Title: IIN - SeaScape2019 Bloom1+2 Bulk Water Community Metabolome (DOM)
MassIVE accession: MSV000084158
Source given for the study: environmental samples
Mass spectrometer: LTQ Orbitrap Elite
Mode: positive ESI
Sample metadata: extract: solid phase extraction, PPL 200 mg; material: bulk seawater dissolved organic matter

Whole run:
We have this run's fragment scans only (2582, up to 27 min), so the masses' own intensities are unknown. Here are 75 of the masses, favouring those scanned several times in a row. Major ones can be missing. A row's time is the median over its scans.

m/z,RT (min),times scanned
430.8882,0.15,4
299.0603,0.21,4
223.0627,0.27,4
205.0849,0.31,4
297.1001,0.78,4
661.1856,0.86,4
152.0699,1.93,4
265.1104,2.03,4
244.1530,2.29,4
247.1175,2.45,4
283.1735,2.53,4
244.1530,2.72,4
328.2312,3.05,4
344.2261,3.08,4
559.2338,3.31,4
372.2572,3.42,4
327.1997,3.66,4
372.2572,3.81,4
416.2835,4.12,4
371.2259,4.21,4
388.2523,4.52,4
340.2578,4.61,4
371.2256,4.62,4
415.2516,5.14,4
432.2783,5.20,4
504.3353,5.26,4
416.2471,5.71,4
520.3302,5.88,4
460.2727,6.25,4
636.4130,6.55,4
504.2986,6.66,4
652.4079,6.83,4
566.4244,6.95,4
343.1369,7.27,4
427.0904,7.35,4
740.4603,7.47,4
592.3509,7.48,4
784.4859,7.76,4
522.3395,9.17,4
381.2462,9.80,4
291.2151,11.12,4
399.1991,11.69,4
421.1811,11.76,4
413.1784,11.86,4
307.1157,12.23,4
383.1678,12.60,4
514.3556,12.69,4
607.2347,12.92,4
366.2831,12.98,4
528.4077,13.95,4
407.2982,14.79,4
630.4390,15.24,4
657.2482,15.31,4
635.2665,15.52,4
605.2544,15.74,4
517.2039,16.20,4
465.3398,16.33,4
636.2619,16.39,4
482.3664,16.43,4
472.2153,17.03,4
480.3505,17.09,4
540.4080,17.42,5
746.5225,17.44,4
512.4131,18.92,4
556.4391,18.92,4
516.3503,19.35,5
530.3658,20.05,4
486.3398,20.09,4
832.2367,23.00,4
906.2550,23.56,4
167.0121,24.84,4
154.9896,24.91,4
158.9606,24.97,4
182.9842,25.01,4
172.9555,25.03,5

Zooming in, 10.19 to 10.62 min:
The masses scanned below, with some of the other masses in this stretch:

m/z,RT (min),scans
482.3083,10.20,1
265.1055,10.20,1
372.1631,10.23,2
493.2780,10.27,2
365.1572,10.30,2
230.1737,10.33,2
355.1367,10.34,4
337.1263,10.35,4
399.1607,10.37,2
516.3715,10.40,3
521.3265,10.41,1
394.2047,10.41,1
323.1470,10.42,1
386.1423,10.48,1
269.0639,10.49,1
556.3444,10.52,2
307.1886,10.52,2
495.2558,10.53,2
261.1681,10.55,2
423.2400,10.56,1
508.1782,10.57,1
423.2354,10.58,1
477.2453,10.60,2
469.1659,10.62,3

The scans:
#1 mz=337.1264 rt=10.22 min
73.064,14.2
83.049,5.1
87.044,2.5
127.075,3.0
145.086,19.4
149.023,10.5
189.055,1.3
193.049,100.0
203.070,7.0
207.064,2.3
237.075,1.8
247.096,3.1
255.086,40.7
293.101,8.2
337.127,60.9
Tentative composition C17H21O7+. Estimated probability 0.71.
Annotated peaks: 73.064 C4H9O+; 83.049 C5H7O+; 145.086 C7H13O3+ (C10H8O4 lost); 149.023 C8H5O3+ (C9H16O4 lost); 193.049 C10H9O4+ (C7H12O3 lost); 203.070 C12H11O3+ (C5H10O4 lost); 255.086 C12H15O6+ (C5H6O lost); 293.101 C15H17O6+ (C2H4O lost); 337.127 C17H21O7+ precursor

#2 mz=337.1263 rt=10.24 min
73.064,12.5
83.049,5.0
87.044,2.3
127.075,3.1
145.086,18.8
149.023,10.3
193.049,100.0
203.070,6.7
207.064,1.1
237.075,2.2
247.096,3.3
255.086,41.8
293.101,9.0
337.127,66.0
Tentative composition C17H21O7+. Estimated probability 0.71.
Annotated peaks: 73.064 C4H9O+; 83.049 C5H7O+; 145.086 C7H13O3+ (C10H8O4 lost); 149.023 C8H5O3+ (C9H16O4 lost); 193.049 C10H9O4+ (C7H12O3 lost); 203.070 C12H11O3+ (C5H10O4 lost); 255.086 C12H15O6+ (C5H6O lost); 293.101 C15H17O6+ (C2H4O lost); 337.127 C17H21O7+ precursor

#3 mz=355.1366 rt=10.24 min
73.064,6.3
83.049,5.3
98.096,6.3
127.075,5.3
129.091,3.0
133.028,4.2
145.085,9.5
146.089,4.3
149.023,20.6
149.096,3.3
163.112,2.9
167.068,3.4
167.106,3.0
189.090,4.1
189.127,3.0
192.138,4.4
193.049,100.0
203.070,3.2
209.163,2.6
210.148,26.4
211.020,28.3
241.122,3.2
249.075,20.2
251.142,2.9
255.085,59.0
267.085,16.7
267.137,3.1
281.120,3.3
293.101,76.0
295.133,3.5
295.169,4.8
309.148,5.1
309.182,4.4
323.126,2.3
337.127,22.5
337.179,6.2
Likely formula C17H22O8 ([M+H]+, ion C17H23O8+). Estimated probability 0.83.
Annotated peaks: 73.064 C4H9O+; 83.049 C5H7O+; 127.075 C7H11O2+; 133.028 C8H5O2+; 145.085 C7H13O3+; 149.023 C8H5O3+; 189.090 C12H13O2+ (C5H10O6 lost); 193.049 C10H9O4+ (C7H14O4 lost); 249.075 C13H13O5+ (C4H10O3 lost); 255.085 C12H15O6+ (C5H8O2 lost); 267.085 C13H15O6+ (C4H8O2 lost); 293.101 C15H17O6+ (C2H6O2 lost); 337.127 C17H21O7+ (H2O lost)

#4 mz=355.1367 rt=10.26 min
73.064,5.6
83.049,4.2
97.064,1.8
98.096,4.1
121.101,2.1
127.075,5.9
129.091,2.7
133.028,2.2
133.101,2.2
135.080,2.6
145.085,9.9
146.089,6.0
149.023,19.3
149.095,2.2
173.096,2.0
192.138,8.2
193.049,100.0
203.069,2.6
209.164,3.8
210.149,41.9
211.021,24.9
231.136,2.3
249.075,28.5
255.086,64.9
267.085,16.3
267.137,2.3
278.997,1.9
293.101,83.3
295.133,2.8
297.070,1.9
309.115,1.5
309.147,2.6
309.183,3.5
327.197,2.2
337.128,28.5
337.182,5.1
Likely formula C17H22O8 ([M+H]+, ion C17H23O8+). Estimated probability 0.83.
Annotated peaks: 73.064 C4H9O+; 83.049 C5H7O+; 127.075 C7H11O2+; 145.085 C7H13O3+; 149.023 C8H5O3+; 193.049 C10H9O4+ (C7H14O4 lost); 249.075 C13H13O5+ (C4H10O3 lost); 255.086 C12H15O6+ (C5H8O2 lost); 267.085 C13H15O6+ (C4H8O2 lost); 293.101 C15H17O6+ (C2H6O2 lost); 337.128 C17H21O7+ (H2O lost)

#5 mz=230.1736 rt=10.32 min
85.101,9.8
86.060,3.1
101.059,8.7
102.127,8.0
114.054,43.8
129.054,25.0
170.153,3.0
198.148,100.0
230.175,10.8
Likely formula C12H23NO3 ([M+H]+, ion C12H24NO3+). Estimated probability 0.99.
Annotated peaks: 85.101 C6H13+ (C6H11NO3 lost); 101.059 C5H9O2+ (C7H15NO lost); 102.127 C6H16N+ (C6H8O3 lost); 114.054 C5H8NO2+ (C7H16O lost); 129.054 C6H9O3+ (C6H15N lost); 198.148 C11H20NO2+ (CH4O lost); 230.175 C12H24NO3+ precursor

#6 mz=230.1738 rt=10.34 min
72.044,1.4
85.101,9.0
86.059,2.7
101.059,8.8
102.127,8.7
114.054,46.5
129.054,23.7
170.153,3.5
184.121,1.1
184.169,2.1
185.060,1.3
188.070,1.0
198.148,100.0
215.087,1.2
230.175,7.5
Likely formula C12H23NO3 ([M+H]+, ion C12H24NO3+). Estimated probability 0.99. Likely class: Fatty Acyls.
Annotated peaks: 85.101 C6H13+ (C6H11NO3 lost); 101.059 C5H9O2+ (C7H15NO lost); 102.127 C6H16N+ (C6H8O3 lost); 114.054 C5H8NO2+ (C7H16O lost); 129.054 C6H9O3+ (C6H15N lost); 198.148 C11H20NO2+ (CH4O lost); 230.175 C12H24NO3+ precursor

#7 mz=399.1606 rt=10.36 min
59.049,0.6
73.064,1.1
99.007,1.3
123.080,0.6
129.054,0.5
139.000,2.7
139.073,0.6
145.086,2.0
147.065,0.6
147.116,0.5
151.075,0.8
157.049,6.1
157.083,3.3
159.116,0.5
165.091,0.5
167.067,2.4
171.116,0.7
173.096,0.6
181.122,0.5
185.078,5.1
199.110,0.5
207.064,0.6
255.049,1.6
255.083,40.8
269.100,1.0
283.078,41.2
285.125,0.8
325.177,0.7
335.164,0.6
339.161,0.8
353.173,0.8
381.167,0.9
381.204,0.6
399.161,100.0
Likely formula C17H28O9 ([M+Na]+, ion C17H28NaO9+). Estimated probability 0.95.
Annotated peaks: 139.000 C4H4NaO4+; 145.086 C7H13O3+; 157.049 C7H9O4+; 157.083 C6H14NaO3+; 167.067 C7H12NaO3+; 185.078 C7H14NaO4+; 255.083 C10H16NaO6+ (C7H12O3 lost); 283.078 C11H16NaO7+ (C6H12O2 lost); 399.161 C17H28NaO9+ precursor

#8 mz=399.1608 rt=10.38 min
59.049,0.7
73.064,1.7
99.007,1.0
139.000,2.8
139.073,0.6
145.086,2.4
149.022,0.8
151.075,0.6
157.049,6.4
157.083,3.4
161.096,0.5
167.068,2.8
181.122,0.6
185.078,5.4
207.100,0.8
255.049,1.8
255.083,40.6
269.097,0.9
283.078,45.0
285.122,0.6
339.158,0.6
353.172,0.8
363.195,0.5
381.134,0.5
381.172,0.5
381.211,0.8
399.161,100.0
Likely formula C17H28O9 ([M+Na]+, ion C17H28NaO9+). Estimated probability 0.96.
Annotated peaks: 139.000 C4H4NaO4+; 145.086 C7H13O3+; 157.049 C7H9O4+; 157.083 C6H14NaO3+; 167.068 C7H12NaO3+; 185.078 C7H14NaO4+; 255.083 C10H16NaO6+ (C7H12O3 lost); 283.078 C11H16NaO7+ (C6H12O2 lost); 399.161 C17H28NaO9+ precursor

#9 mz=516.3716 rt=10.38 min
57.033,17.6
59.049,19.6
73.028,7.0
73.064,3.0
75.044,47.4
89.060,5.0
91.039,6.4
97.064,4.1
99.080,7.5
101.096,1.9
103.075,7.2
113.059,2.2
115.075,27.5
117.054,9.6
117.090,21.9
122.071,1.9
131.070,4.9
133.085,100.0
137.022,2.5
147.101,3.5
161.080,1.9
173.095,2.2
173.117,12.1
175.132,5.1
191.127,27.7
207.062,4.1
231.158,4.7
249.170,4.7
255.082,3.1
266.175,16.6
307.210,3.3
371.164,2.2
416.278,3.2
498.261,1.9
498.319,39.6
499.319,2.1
Likely formula C24H50O10 ([M+NH4]+, ion C24H54NO10+). Estimated probability 0.95.
Annotated peaks: 57.033 C3H5O+; 59.049 C3H7O+; 73.028 C3H5O2+; 75.044 C3H7O2+; 89.060 C4H9O2+; 91.039 C3H7O3+; 97.064 C6H9O+; 99.080 C6H11O+; 103.075 C5H11O2+; 115.075 C6H11O2+; 117.054 C5H9O3+; 117.090 C6H13O2+; 131.070 C6H11O3+; 133.085 C6H13O3+; 173.117 C9H17O3+; 175.132 C9H19O3+; 191.127 C9H19O4+; 231.158 C12H23O4+; 249.170 C12H25O5+; 266.175 C15H24NO3+

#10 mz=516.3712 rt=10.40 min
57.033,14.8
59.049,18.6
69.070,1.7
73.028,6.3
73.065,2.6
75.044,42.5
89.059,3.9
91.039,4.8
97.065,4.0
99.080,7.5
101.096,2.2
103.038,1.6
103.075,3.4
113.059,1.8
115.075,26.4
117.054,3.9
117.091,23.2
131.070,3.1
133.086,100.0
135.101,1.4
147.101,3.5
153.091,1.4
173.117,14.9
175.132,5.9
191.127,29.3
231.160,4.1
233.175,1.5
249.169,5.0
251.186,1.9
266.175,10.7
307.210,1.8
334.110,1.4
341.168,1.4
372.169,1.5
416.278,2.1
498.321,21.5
Likely formula C24H50O10 ([M+NH4]+, ion C24H54NO10+). Estimated probability 0.95.
Annotated peaks: 57.033 C3H5O+; 59.049 C3H7O+; 73.028 C3H5O2+; 75.044 C3H7O2+; 91.039 C3H7O3+; 97.065 C6H9O+; 99.080 C6H11O+; 115.075 C6H11O2+; 117.091 C6H13O2+; 133.086 C6H13O3+; 173.117 C9H17O3+; 175.132 C9H19O3+; 191.127 C9H19O4+; 249.169 C12H25O5+; 266.175 C15H24NO3+

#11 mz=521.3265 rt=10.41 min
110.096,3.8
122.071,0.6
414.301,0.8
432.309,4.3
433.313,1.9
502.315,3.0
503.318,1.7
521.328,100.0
Elutes with scan 9, and the two masses fit one molecule, C24H50O10, as [M+NH4]+ there and [M+Na]+ here. So this ion is probably C24H50NaO10+.

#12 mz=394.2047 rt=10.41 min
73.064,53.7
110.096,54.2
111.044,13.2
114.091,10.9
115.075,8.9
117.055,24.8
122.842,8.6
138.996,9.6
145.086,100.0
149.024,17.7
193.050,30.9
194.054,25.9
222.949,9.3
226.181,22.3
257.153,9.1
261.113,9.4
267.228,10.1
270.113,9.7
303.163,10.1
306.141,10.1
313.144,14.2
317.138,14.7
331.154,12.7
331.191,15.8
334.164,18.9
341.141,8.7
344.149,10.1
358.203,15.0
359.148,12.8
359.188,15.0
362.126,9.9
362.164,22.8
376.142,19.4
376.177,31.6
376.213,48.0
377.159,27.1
Appears at about the same time as scan 7, and the two masses fit one molecule, C17H28O9, as [M+Na]+ there and [M+NH4]+ here. So this ion is probably C17H32NO9+.

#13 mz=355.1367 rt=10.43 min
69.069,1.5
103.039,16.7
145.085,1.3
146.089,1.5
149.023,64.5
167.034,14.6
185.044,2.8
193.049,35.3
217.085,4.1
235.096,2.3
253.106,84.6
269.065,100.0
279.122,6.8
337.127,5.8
Likely formula C17H22O8 ([M+H]+, ion C17H23O8+). Estimated probability 0.89.
Annotated peaks: 103.039 C4H7O3+; 149.023 C8H5O3+; 167.034 C8H7O4+ (C9H16O4 lost); 193.049 C10H9O4+ (C7H14O4 lost); 217.085 C13H13O3+ (C4H10O5 lost); 253.106 C13H17O5+ (C4H6O3 lost); 269.065 C12H13O7+ (C5H10O lost); 279.122 C15H19O5+ (C2H4O3 lost); 337.127 C17H21O7+ (H2O lost)

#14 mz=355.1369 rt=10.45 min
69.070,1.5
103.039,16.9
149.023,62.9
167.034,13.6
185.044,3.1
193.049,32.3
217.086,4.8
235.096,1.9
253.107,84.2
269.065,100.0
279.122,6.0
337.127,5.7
Likely formula C17H22O8 ([M+H]+, ion C17H23O8+). Estimated probability 0.89. Likely class: Benzene and substituted derivatives.
Annotated peaks: 103.039 C4H7O3+; 149.023 C8H5O3+; 167.034 C8H7O4+ (C9H16O4 lost); 193.049 C10H9O4+ (C7H14O4 lost); 217.086 C13H13O3+ (C4H10O5 lost); 253.107 C13H17O5+ (C4H6O3 lost); 269.065 C12H13O7+ (C5H10O lost); 279.122 C15H19O5+ (C2H4O3 lost); 337.127 C17H21O7+ (H2O lost)

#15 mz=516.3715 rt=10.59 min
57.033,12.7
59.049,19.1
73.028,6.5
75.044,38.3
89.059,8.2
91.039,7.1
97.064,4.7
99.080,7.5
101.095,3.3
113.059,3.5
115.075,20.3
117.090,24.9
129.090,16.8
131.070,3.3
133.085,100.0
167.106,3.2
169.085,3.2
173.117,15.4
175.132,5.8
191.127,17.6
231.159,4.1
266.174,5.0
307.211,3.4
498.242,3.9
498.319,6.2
Likely formula C24H50O10 ([M+NH4]+, ion C24H54NO10+). Estimated probability 0.91.
Annotated peaks: 57.033 C3H5O+; 59.049 C3H7O+; 73.028 C3H5O2+; 75.044 C3H7O2+; 89.059 C4H9O2+; 91.039 C3H7O3+; 97.064 C6H9O+; 99.080 C6H11O+; 115.075 C6H11O2+; 117.090 C6H13O2+; 129.090 C7H13O2+; 133.085 C6H13O3+; 173.117 C9H17O3+; 175.132 C9H19O3+; 191.127 C9H19O4+; 231.159 C12H23O4+; 266.174 C15H24NO3+

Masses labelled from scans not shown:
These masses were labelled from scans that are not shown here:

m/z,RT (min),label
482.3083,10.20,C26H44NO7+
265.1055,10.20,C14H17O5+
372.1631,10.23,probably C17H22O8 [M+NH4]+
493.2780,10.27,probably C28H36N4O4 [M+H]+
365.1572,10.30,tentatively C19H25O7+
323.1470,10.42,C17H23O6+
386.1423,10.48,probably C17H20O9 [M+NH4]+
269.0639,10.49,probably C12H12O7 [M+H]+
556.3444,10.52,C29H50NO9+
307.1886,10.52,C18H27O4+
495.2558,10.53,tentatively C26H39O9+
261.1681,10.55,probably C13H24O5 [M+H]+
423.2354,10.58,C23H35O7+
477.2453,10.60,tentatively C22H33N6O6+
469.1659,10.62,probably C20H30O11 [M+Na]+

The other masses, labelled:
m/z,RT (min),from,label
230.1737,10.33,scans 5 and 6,probably C12H23NO3 [M+H]+
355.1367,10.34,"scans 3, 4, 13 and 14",probably C17H22O8 [M+H]+
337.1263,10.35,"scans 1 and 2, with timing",probably [M+H-H2O]+ of the molecule that gives 355.1367 (C17H22O8)
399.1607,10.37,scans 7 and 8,probably C17H28O9 [M+Na]+
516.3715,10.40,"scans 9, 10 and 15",probably C24H50O10 [M+NH4]+
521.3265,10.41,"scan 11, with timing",probably [M+Na]+ of the molecule that gives 516.3715 (C24H50O10)
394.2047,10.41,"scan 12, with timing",probably [M+NH4]+ of the molecule that gives 399.1607 (C17H28O9)
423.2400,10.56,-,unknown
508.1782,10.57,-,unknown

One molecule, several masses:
- At 10.34 min, 2 masses probably come from one molecule, C17H22O8: 355.1367 [M+H]+ and 337.1263 [M+H-H2O]+.
- At 10.37 min, 2 masses probably come from one molecule, C17H28O9: 399.1607 [M+Na]+ and 394.2047 [M+NH4]+.
- At 10.40 min, 2 masses probably come from one molecule, C24H50O10: 516.3715 [M+NH4]+ and 521.3265 [M+Na]+.